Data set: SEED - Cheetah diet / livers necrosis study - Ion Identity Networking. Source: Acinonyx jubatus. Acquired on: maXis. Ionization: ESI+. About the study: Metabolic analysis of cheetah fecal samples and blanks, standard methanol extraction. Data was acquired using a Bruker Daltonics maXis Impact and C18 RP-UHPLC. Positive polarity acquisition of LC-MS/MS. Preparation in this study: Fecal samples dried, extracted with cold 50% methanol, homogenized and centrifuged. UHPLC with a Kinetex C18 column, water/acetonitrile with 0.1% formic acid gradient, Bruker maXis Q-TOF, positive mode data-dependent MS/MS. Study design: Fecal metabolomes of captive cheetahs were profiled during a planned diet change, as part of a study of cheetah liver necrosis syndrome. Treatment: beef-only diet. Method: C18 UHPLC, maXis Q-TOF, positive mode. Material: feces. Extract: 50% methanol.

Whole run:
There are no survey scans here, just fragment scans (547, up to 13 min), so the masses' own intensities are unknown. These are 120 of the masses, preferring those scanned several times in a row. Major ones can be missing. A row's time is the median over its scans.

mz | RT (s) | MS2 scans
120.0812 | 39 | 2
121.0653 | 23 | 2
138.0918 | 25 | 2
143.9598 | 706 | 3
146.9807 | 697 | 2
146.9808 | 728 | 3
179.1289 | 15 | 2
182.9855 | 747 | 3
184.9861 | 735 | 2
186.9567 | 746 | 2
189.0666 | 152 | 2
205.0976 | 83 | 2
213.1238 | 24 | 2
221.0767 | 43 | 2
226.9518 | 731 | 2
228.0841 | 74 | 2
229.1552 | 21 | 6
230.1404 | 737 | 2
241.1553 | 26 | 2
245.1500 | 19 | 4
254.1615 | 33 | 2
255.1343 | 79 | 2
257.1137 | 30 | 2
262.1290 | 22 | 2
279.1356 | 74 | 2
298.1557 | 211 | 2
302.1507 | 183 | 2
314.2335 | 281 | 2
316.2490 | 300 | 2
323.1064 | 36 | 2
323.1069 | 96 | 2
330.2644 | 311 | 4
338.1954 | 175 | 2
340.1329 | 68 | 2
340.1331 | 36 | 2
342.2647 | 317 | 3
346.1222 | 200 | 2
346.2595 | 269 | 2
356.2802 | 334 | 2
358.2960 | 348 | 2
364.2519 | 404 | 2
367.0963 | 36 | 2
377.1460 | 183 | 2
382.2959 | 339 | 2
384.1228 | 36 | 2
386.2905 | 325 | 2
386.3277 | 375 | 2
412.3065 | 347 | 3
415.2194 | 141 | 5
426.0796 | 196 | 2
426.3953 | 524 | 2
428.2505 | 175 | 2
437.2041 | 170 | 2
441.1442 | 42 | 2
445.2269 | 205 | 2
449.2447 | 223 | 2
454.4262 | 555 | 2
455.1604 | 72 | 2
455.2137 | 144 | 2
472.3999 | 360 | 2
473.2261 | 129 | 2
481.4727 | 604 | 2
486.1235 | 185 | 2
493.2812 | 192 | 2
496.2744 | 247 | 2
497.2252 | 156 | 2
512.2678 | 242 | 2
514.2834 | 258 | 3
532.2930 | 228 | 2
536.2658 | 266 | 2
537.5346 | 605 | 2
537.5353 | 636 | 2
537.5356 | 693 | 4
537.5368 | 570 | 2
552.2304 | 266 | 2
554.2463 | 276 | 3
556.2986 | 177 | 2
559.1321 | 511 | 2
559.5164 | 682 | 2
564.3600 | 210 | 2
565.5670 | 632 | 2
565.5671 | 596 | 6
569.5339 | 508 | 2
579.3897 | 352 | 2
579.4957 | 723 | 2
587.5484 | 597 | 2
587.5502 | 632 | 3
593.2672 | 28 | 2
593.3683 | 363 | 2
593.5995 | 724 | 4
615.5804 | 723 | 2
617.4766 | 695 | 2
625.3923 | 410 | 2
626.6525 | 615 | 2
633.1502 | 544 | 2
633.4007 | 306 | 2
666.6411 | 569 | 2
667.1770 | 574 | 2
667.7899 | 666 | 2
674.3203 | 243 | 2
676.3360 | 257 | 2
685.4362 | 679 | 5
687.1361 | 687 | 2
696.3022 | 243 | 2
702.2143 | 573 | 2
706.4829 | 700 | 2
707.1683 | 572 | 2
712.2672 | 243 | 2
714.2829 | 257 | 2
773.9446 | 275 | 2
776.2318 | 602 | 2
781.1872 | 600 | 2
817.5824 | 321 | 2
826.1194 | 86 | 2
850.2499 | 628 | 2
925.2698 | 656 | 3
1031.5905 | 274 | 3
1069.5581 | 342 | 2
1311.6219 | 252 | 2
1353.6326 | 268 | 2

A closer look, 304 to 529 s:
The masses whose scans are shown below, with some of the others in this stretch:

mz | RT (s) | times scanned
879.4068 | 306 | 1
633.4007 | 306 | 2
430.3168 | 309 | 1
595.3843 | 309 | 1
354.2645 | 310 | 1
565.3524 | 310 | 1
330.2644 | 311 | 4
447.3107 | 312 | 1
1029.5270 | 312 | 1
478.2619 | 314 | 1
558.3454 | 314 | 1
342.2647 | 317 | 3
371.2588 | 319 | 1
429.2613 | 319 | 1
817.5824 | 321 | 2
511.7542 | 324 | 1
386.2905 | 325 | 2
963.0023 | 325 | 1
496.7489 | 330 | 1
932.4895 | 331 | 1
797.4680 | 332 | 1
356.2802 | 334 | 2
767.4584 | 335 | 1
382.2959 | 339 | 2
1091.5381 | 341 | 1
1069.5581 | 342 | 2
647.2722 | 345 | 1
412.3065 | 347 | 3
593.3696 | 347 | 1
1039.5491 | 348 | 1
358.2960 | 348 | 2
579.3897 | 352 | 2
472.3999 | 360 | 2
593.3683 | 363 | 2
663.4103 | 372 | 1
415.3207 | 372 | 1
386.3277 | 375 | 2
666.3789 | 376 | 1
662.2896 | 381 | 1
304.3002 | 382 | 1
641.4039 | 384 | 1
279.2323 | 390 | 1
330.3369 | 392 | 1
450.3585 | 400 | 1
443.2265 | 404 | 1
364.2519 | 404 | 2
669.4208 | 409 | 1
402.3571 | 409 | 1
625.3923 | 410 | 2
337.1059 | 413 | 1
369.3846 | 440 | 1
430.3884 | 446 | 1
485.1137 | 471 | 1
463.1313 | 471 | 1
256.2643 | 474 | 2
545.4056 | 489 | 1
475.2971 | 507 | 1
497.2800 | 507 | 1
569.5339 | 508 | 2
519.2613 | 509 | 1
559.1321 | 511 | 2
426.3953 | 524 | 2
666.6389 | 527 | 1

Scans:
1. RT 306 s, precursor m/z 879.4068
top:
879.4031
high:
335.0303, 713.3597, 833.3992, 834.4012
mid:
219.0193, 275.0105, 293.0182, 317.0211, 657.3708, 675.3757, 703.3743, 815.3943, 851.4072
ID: Losses from the precursor: CH2O2 + H2O to 815.3943, C6H8O6 to 703.3743. No confident formula. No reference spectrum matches.

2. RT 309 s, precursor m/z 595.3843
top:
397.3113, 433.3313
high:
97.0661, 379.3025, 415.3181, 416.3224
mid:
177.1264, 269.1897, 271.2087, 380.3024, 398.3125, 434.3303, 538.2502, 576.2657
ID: Losses from the precursor: C6H10O5 to 433.3313. No confident formula. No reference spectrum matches.

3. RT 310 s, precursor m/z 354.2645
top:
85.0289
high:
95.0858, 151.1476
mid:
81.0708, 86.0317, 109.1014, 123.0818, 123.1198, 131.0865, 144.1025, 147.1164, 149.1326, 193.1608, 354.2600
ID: Likely formula C20H35NO4 ([M+H]+, ion C20H36NO4+). Class: Fatty Acyls.
Assigned peaks: 149.1326 = C11H17+; 147.1164 = C11H15+; 144.1025 = C7H14NO2+; 131.0865 = C10H11+; 123.0818 = C8H11O+; 109.1014 = C8H13+; 95.0858 = C7H11+; 85.0289 = C4H5O2+; 81.0708 = C6H9+

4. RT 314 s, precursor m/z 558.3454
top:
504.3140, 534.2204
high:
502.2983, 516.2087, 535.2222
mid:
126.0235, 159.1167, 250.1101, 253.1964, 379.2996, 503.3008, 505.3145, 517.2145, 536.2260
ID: Composition C29H52NO7S+; not identified further. This scan alone may not settle the call. Some main peaks are unassigned, so the spectrum may be mixed.

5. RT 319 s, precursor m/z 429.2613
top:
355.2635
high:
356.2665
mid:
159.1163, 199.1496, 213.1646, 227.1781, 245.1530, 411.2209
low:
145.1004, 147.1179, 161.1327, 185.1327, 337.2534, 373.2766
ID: Best ion formula, uncertain: C24H38NaO5+. This scan alone may not settle the call.
Assigned peaks: 337.2534 = C24H33O+; 245.1530 = C14H22NaO2+ (loss of C10H16O3); 213.1646 = C16H21+; 199.1496 = C15H19+; 185.1327 = C14H17+; 161.1327 = C12H17+; 147.1179 = C11H15+

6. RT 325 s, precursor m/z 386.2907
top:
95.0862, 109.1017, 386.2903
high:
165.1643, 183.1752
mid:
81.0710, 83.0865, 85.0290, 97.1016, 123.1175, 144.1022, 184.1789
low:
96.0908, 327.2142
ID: Likely formula C21H39NO5 ([M+H]+, ion C21H40NO5+).
Assigned peaks: 386.2903 = C21H40NO5+ (precursor); 183.1752 = C12H23O+; 165.1643 = C12H21+; 144.1022 = C7H14NO2+; 123.1175 = C9H15+; 109.1017 = C8H13+; 97.1016 = C7H13+; 95.0862 = C7H11+; 85.0290 = C4H5O2+; 83.0865 = C6H11+; 81.0710 = C6H9+

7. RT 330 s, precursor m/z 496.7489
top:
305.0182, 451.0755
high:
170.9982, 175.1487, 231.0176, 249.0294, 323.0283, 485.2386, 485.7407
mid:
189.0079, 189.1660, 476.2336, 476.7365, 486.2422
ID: No confident formula. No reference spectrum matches.

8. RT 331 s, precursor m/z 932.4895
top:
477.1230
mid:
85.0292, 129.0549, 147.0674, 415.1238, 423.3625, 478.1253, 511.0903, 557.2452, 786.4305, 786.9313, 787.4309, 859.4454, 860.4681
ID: Losses from the precursor: C6H10O4 to 786.4305. Low-mass fragments fit 85.0292 C4H5O2+. No confident formula. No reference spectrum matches.

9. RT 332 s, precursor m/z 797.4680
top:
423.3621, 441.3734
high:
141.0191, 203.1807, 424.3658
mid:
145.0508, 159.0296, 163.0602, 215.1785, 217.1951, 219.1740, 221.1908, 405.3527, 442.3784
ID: [M+H]+ of C42H68O14; a weak lead is Soyasaponin III, CC1(C)CC(O)C2(C)CCC3(C)C(=CCC4C5(C)CCC(OC6OC(C(=O)O)C(O)C(O)C6OC6OC(CO)C(O)C(O)C6O)C(C)(CO)C5CCC43C)C2C1 or something close to it. Class: Prenol lipids.
Assigned peaks: 441.3734 = C30H49O2+; 423.3621 = C30H47O+; 405.3527 = C30H45+; 221.1908 = C15H25O+; 217.1951 = C16H25+; 203.1807 = C15H23+; 163.0602 = C6H11O5+; 159.0296 = C6H7O5+; 145.0508 = C6H9O4+; 141.0191 = C6H5O4+

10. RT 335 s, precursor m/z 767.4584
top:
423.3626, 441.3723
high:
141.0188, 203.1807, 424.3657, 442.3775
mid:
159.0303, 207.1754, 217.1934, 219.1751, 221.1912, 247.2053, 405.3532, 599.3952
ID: [M+H]+ of C41H66O13; probably Soyasaponin IV, CC1(C)CC(O)C2(C)CCC3(C)C(=CCC4C5(C)CCC(OC6OC(C(=O)O)C(O)C(O)C6OC6OCC(O)C(O)C6O)C(C)(CO)C5CCC43C)C2C1 or a near isomer.
Assigned peaks: 599.3952 = C36H55O7+ (loss of C5H12O6); 441.3723 = C30H49O2+; 423.3626 = C30H47O+; 405.3532 = C30H45+; 247.2053 = C17H27O+; 221.1912 = C15H25O+; 219.1751 = C15H23O+; 207.1754 = C14H23O+; 203.1807 = C15H23+; 159.0303 = C6H7O5+; 141.0188 = C6H5O4+
Ranked candidates for C41H66O13 [M+H]+: Soyasaponin IV, CC1(C)CC(O)C2(C)CCC3(C)C(=CCC4C5(C)CCC(OC6OC(C(=O)O)C(O)C(O)C6OC6OCC(O)C(O)C6O)C(C)(CO)C5CCC43C)C2C1: 31%; CC1(C)CC(O)C2(C)CCC3(C)C(=CCC4C5(C)CCC(OC6OC(C(=O)O)C(O)C(O)C6OC6OC(CO)C(O)C6O)C(C)(CO)C5CCC43C)C2C1: 5%; not listed: 64%

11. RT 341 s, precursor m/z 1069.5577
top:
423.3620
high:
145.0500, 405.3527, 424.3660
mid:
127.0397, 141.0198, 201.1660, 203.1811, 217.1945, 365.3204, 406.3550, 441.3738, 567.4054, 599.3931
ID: [M+H]+ of C54H84O21; probably Soyasaponin bg, CC1=C(O)C(=O)CC(OC2CC(C)(C)CC3C4=CCC5C6(C)CCC(OC7OC(C(=O)O)C(O)C(O)C7OC7OC(CO)C(O)C(O)C7OC7OC(C)C(O)C(O)C7O)C(C)(CO)C6CCC5(C)C4(C)CCC23C)O1 or a near isomer.
Assigned peaks: 441.3738 = C30H49O2+; 423.3620 = C30H47O+; 405.3527 = C30H45+; 365.3204 = C27H41+; 203.1811 = C15H23+; 145.0500 = C6H9O4+; 141.0198 = C6H5O4+; 127.0397 = C6H7O3+

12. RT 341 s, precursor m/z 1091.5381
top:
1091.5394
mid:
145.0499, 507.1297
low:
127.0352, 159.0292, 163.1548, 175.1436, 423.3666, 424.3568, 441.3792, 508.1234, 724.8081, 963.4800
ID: Appears at about the same time as scan 11, and together they fit one molecule, C54H84O21, as [M+H]+ there and [M+Na]+ here. [M+Na]+ of C54H84O21; a weak lead is Soyasaponin bg, CC1=C(O)C(=O)CC(OC2CC(C)(C)CC3C4=CCC5C6(C)CCC(OC7OC(C(=O)O)C(O)C(O)C7OC7OC(CO)C(O)C(O)C7OC7OC(C)C(O)C(O)C7O)C(C)(CO)C6CCC5(C)C4(C)CCC23C)O1 or something close to it. Class: Prenol lipids. This scan alone may not settle the call.
Assigned peaks: 1091.5394 = C54H84NaO21+ (precursor); 159.0292 = C6H7O5+; 145.0499 = C6H9O4+

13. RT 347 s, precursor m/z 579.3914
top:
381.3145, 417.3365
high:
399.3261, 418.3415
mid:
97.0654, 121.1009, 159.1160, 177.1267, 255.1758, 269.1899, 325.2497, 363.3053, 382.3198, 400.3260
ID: Low-mass fragments fit 121.1009 C9H13+, 97.0654 C6H9O+. No confident formula. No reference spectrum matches.

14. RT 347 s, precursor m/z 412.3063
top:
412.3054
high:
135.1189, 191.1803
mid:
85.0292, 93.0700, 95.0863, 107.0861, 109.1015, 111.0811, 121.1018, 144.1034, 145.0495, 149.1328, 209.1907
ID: Tentatively the lipid CAR 16:2;O (C23H41NO5, [M+H]+).
Assigned peaks: 412.3054 = C23H42NO5+ (precursor); 209.1907 = C14H25O+; 191.1803 = C14H23+; 149.1328 = C11H17+; 145.0495 = C6H9O4+; 144.1034 = C7H14NO2+; 121.1018 = C9H13+; 111.0811 = C7H11O+; 109.1015 = C8H13+; 107.0861 = C8H11+; 95.0863 = C7H11+; 93.0700 = C7H9+; 85.0292 = C4H5O2+

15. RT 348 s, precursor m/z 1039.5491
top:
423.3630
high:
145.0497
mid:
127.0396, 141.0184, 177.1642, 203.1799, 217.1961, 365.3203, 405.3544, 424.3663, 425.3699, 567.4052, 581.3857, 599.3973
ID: [M+H]+ of C53H82O20; probably 3-Rha(1-2)Ara(1-2)GluA-22-DDMP Soyasaponenol B (NMR), CC1=C(O)C(=O)CC(OC2CC(C)(C)CC3C4=CCC5C6(C)CCC(OC7OC(C(=O)O)C(O)C(O)C7OC7OCC(O)C(O)C7OC7OC(C)C(O)C(O)C7O)C(C)(CO)C6CCC5(C)C4(C)CCC23C)O1 or a near isomer. Class: Organooxygen compounds.
Assigned peaks: 599.3973 = C36H55O7+; 581.3857 = C36H53O6+; 423.3630 = C30H47O+; 405.3544 = C30H45+; 365.3203 = C27H41+; 217.1961 = C16H25+; 203.1799 = C15H23+; 177.1642 = C13H21+; 145.0497 = C6H9O4+; 141.0184 = C6H5O4+; 127.0396 = C6H7O3+

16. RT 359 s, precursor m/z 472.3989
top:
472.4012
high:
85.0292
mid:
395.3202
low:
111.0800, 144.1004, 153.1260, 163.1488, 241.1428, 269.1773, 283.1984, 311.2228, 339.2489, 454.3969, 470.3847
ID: Best ion formula, uncertain: C27H54NO5+. This scan alone may not settle the call.

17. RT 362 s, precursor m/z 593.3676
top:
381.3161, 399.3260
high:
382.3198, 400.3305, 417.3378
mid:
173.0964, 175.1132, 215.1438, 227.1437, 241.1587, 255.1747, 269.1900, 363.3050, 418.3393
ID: Likely formula C33H52O9 ([M+H]+, ion C33H53O9+).
Assigned peaks: 417.3378 = C27H45O3+ (loss of C6H8O6); 399.3260 = C27H43O2+ (loss of C6H10O7); 381.3161 = C27H41O+; 363.3050 = C27H39+; 269.1900 = C19H25O+; 255.1747 = C18H23O+; 241.1587 = C17H21O+; 227.1437 = C16H19O+; 215.1438 = C15H19O+; 175.1132 = C12H15O+; 173.0964 = C12H13O+

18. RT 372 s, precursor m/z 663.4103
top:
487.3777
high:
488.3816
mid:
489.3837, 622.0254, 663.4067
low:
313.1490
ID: Likely formula C35H60O10 ([M+Na]+, ion C35H60NaO10+). Class: Steroids and steroid derivatives.
Assigned peaks: 663.4067 = C35H60NaO10+ (precursor); 487.3777 = C29H52NaO4+ (loss of C6H8O6); 313.1490 = C12H25O9+

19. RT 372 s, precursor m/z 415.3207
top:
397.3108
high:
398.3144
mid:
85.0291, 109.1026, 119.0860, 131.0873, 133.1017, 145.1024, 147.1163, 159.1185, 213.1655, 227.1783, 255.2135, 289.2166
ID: [M+H-2H2O]+ of C27H46O5; probably trihydroxycholestanoic acid, CC(CCCC(C)C1CCC2C3C(O)CC4CC(O)CCC4(C)C3CC(O)C12C)C(=O)O or a near isomer. Class: Steroids and steroid derivatives.
Assigned peaks: 397.3108 = C27H41O2+ (loss of H2O); 289.2166 = C19H29O2+ (loss of C8H14O); 213.1655 = C16H21+; 159.1185 = C12H15+; 145.1024 = C11H13+; 133.1017 = C10H13+; 119.0860 = C9H11+; 109.1026 = C8H13+; 85.0291 = C4H5O2+
Ranked candidates for C27H46O5 [M+H-2H2O]+: trihydroxycholestanoic acid, CC(CCCC(C)C1CCC2C3C(O)CC4CC(O)CCC4(C)C3CC(O)C12C)C(=O)O: 20%; CC(CCCC(C)C1CC(O)C2C3C(O)CC4CC(O)CCC4(C)C3CCC12C)C(=O)O: 6%; CCC1C(O)C2C(CC(O)C3(C)C(C(C)CC(C)C(=O)O)CCC23)C2(C)CCC(O)CC12: 4%; not listed: 70%

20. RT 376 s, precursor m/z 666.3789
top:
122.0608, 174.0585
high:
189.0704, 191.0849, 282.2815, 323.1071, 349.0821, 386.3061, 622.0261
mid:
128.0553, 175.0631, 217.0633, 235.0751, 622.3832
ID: Best ion formula, uncertain: C34H56N3O8S+.
Assigned peaks: 386.3061 = C25H40NO2+; 282.2815 = C18H36NO+; 191.0849 = C7H15N2O2S+; 174.0585 = C7H12NO2S+; 122.0608 = C7H8NO+

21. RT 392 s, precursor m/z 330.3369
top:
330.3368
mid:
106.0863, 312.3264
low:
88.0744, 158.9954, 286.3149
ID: Composition C20H44NO2+; not identified further.
Assigned peaks: 330.3368 = C20H44NO2+ (precursor); 312.3264 = C20H42NO+ (loss of H2O); 106.0863 = C4H12NO2+

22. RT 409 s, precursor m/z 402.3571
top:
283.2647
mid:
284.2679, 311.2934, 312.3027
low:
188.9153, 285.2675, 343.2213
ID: [M]+ of C23H48NO4; a weak lead is 2-hexadecanoyloxyethyl-bis(2-hydroxyethyl)-methylazanium, CCCCCCCCCCCCCCCC(=O)OCC[N+](C)(CCO)CCO or something close to it.
Assigned peaks: 283.2647 = C18H35O2+ (loss of C5H13NO2)

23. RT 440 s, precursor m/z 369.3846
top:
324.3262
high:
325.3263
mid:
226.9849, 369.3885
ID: Likely formula C23H48N2O ([M+H]+, ion C23H49N2O+).
Assigned peaks: 369.3885 = C23H49N2O+ (precursor); 324.3262 = C21H42NO+ (loss of C2H7N)

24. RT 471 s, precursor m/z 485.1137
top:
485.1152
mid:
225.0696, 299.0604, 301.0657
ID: Likely siloxane background ion. This scan alone may not settle the call.

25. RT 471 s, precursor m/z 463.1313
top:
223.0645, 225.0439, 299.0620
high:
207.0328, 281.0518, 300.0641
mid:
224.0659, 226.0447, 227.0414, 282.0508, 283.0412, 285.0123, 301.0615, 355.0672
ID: No confident formula. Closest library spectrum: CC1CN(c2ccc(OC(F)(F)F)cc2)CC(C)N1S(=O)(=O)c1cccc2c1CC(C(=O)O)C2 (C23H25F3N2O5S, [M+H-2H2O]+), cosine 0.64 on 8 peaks; too weak to name it.

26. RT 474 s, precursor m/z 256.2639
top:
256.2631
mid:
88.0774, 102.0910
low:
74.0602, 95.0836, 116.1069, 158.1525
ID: Composition C16H34NO+; not identified further. This scan alone may not settle the call.

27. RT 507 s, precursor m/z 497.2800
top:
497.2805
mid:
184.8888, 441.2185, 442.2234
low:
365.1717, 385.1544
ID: Likely formula C28H43O4P ([M+Na]+, ion C28H43NaO4P+). Class: Organic phosphoric acids and derivatives. This ion alone may not settle the call.
Assigned peaks: 497.2805 = C28H43NaO4P+ (precursor); 441.2185 = C24H35NaO4P+ (loss of C4H8); 385.1544 = C20H27NaO4P+ (loss of C8H16)

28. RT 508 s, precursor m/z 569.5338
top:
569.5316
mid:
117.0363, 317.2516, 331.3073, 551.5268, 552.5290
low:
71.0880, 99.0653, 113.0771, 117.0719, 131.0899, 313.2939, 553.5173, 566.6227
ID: Likely inorganic or metal-containing ion. This scan alone may not settle the call.

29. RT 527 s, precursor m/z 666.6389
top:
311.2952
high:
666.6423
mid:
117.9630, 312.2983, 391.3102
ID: Best ion formula, uncertain: C42H84NO4+.
Assigned peaks: 666.6423 = C42H84NO4+ (precursor); 311.2952 = C20H39O2+
Ranked candidates for C42H84NO4 [M]+: dimethylbis[2-(octadecanoyloxy)ethyl]azanium, CCCCCCCCCCCCCCCCCC(=O)OCC[N+](C)(C)CCOC(=O)CCCCCCCCCCCCCCCCC: 18%; not listed: 82%

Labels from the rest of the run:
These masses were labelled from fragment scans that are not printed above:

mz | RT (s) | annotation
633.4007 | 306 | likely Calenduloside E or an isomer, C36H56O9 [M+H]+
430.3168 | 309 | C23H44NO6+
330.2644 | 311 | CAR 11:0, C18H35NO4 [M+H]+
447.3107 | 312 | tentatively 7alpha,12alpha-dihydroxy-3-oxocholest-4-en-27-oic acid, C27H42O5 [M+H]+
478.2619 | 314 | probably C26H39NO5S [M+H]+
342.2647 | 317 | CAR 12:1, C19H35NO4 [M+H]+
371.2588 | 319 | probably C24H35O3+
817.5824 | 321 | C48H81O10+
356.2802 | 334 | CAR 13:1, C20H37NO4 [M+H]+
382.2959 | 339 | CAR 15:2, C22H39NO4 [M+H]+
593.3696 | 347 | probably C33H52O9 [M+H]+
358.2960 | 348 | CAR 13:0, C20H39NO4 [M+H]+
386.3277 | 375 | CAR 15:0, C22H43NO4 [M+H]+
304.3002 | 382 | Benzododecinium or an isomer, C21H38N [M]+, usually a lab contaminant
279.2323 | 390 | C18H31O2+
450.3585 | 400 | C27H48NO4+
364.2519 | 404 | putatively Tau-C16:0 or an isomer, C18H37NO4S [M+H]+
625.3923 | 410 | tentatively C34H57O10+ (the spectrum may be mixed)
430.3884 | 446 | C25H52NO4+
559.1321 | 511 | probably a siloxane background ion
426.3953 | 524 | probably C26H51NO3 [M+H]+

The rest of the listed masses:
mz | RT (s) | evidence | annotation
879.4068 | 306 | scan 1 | unassigned
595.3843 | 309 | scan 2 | unassigned
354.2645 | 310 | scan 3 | probably C20H35NO4 [M+H]+
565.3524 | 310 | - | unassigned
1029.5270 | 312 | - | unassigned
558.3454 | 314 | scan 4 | probably C29H52NO7S+ (the spectrum may be mixed)
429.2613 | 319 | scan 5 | tentatively C24H38NaO5+
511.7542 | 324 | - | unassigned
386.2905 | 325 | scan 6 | probably C21H39NO5 [M+H]+
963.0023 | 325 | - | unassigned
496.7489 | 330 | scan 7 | unassigned
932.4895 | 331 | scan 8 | unassigned
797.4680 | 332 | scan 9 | tentatively Soyasaponin III or an isomer, C42H68O14 [M+H]+
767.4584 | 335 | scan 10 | likely Soyasaponin IV or an isomer, C41H66O13 [M+H]+
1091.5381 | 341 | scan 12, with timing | probably [M+Na]+ of the molecule that gives 1069.5581 (likely Soyasaponin bg or an isomer)
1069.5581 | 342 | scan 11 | likely Soyasaponin bg or an isomer, C54H84O21 [M+H]+
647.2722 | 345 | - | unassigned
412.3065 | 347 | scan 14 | tentatively CAR 16:2;O, C23H41NO5 [M+H]+
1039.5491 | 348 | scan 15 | likely 3-Rha(1-2)Ara(1-2)GluA-22-DDMP Soyasaponenol B (NMR) or an isomer, C53H82O20 [M+H]+
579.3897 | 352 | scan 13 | unassigned
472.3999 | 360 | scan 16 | tentatively C27H54NO5+
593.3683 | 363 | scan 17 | probably C33H52O9 [M+H]+
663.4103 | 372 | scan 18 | probably C35H60O10 [M+Na]+
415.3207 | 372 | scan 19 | likely trihydroxycholestanoic acid or an isomer, C27H46O5 [M+H-2H2O]+
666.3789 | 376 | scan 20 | tentatively C34H56N3O8S+
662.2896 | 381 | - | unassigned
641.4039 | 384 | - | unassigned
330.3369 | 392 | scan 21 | C20H44NO2+
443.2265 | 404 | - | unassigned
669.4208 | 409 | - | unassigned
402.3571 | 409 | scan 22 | tentatively 2-hexadecanoyloxyethyl-bis(2-hydroxyethyl)-methylazanium or an isomer, C23H48NO4 [M]+, usually a lab contaminant
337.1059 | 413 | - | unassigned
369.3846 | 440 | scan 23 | probably C23H48N2O [M+H]+
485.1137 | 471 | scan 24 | probably a siloxane background ion
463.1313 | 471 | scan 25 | unassigned
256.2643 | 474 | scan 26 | probably C16H34NO+
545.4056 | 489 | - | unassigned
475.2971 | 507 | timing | probably [M+H]+ of the molecule that gives 497.2800 (C28H43O4P)
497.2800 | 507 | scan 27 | probably C28H43O4P [M+Na]+
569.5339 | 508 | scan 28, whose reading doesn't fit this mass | unassigned
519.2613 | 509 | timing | probably [M+2Na-H]+ of the molecule that gives 497.2800 (C28H43O4P)
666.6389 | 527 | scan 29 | tentatively C42H84NO4+

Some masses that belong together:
- At 342 s, 2 masses probably come from one molecule, likely Soyasaponin bg or an isomer (C54H84O21): 1069.5581 [M+H]+ and 1091.5381 [M+Na]+.
- At 507 s, 3 masses probably come from one molecule, C28H43O4P: 497.2800 [M+Na]+, 475.2971 [M+H]+ and 519.2613 [M+2Na-H]+.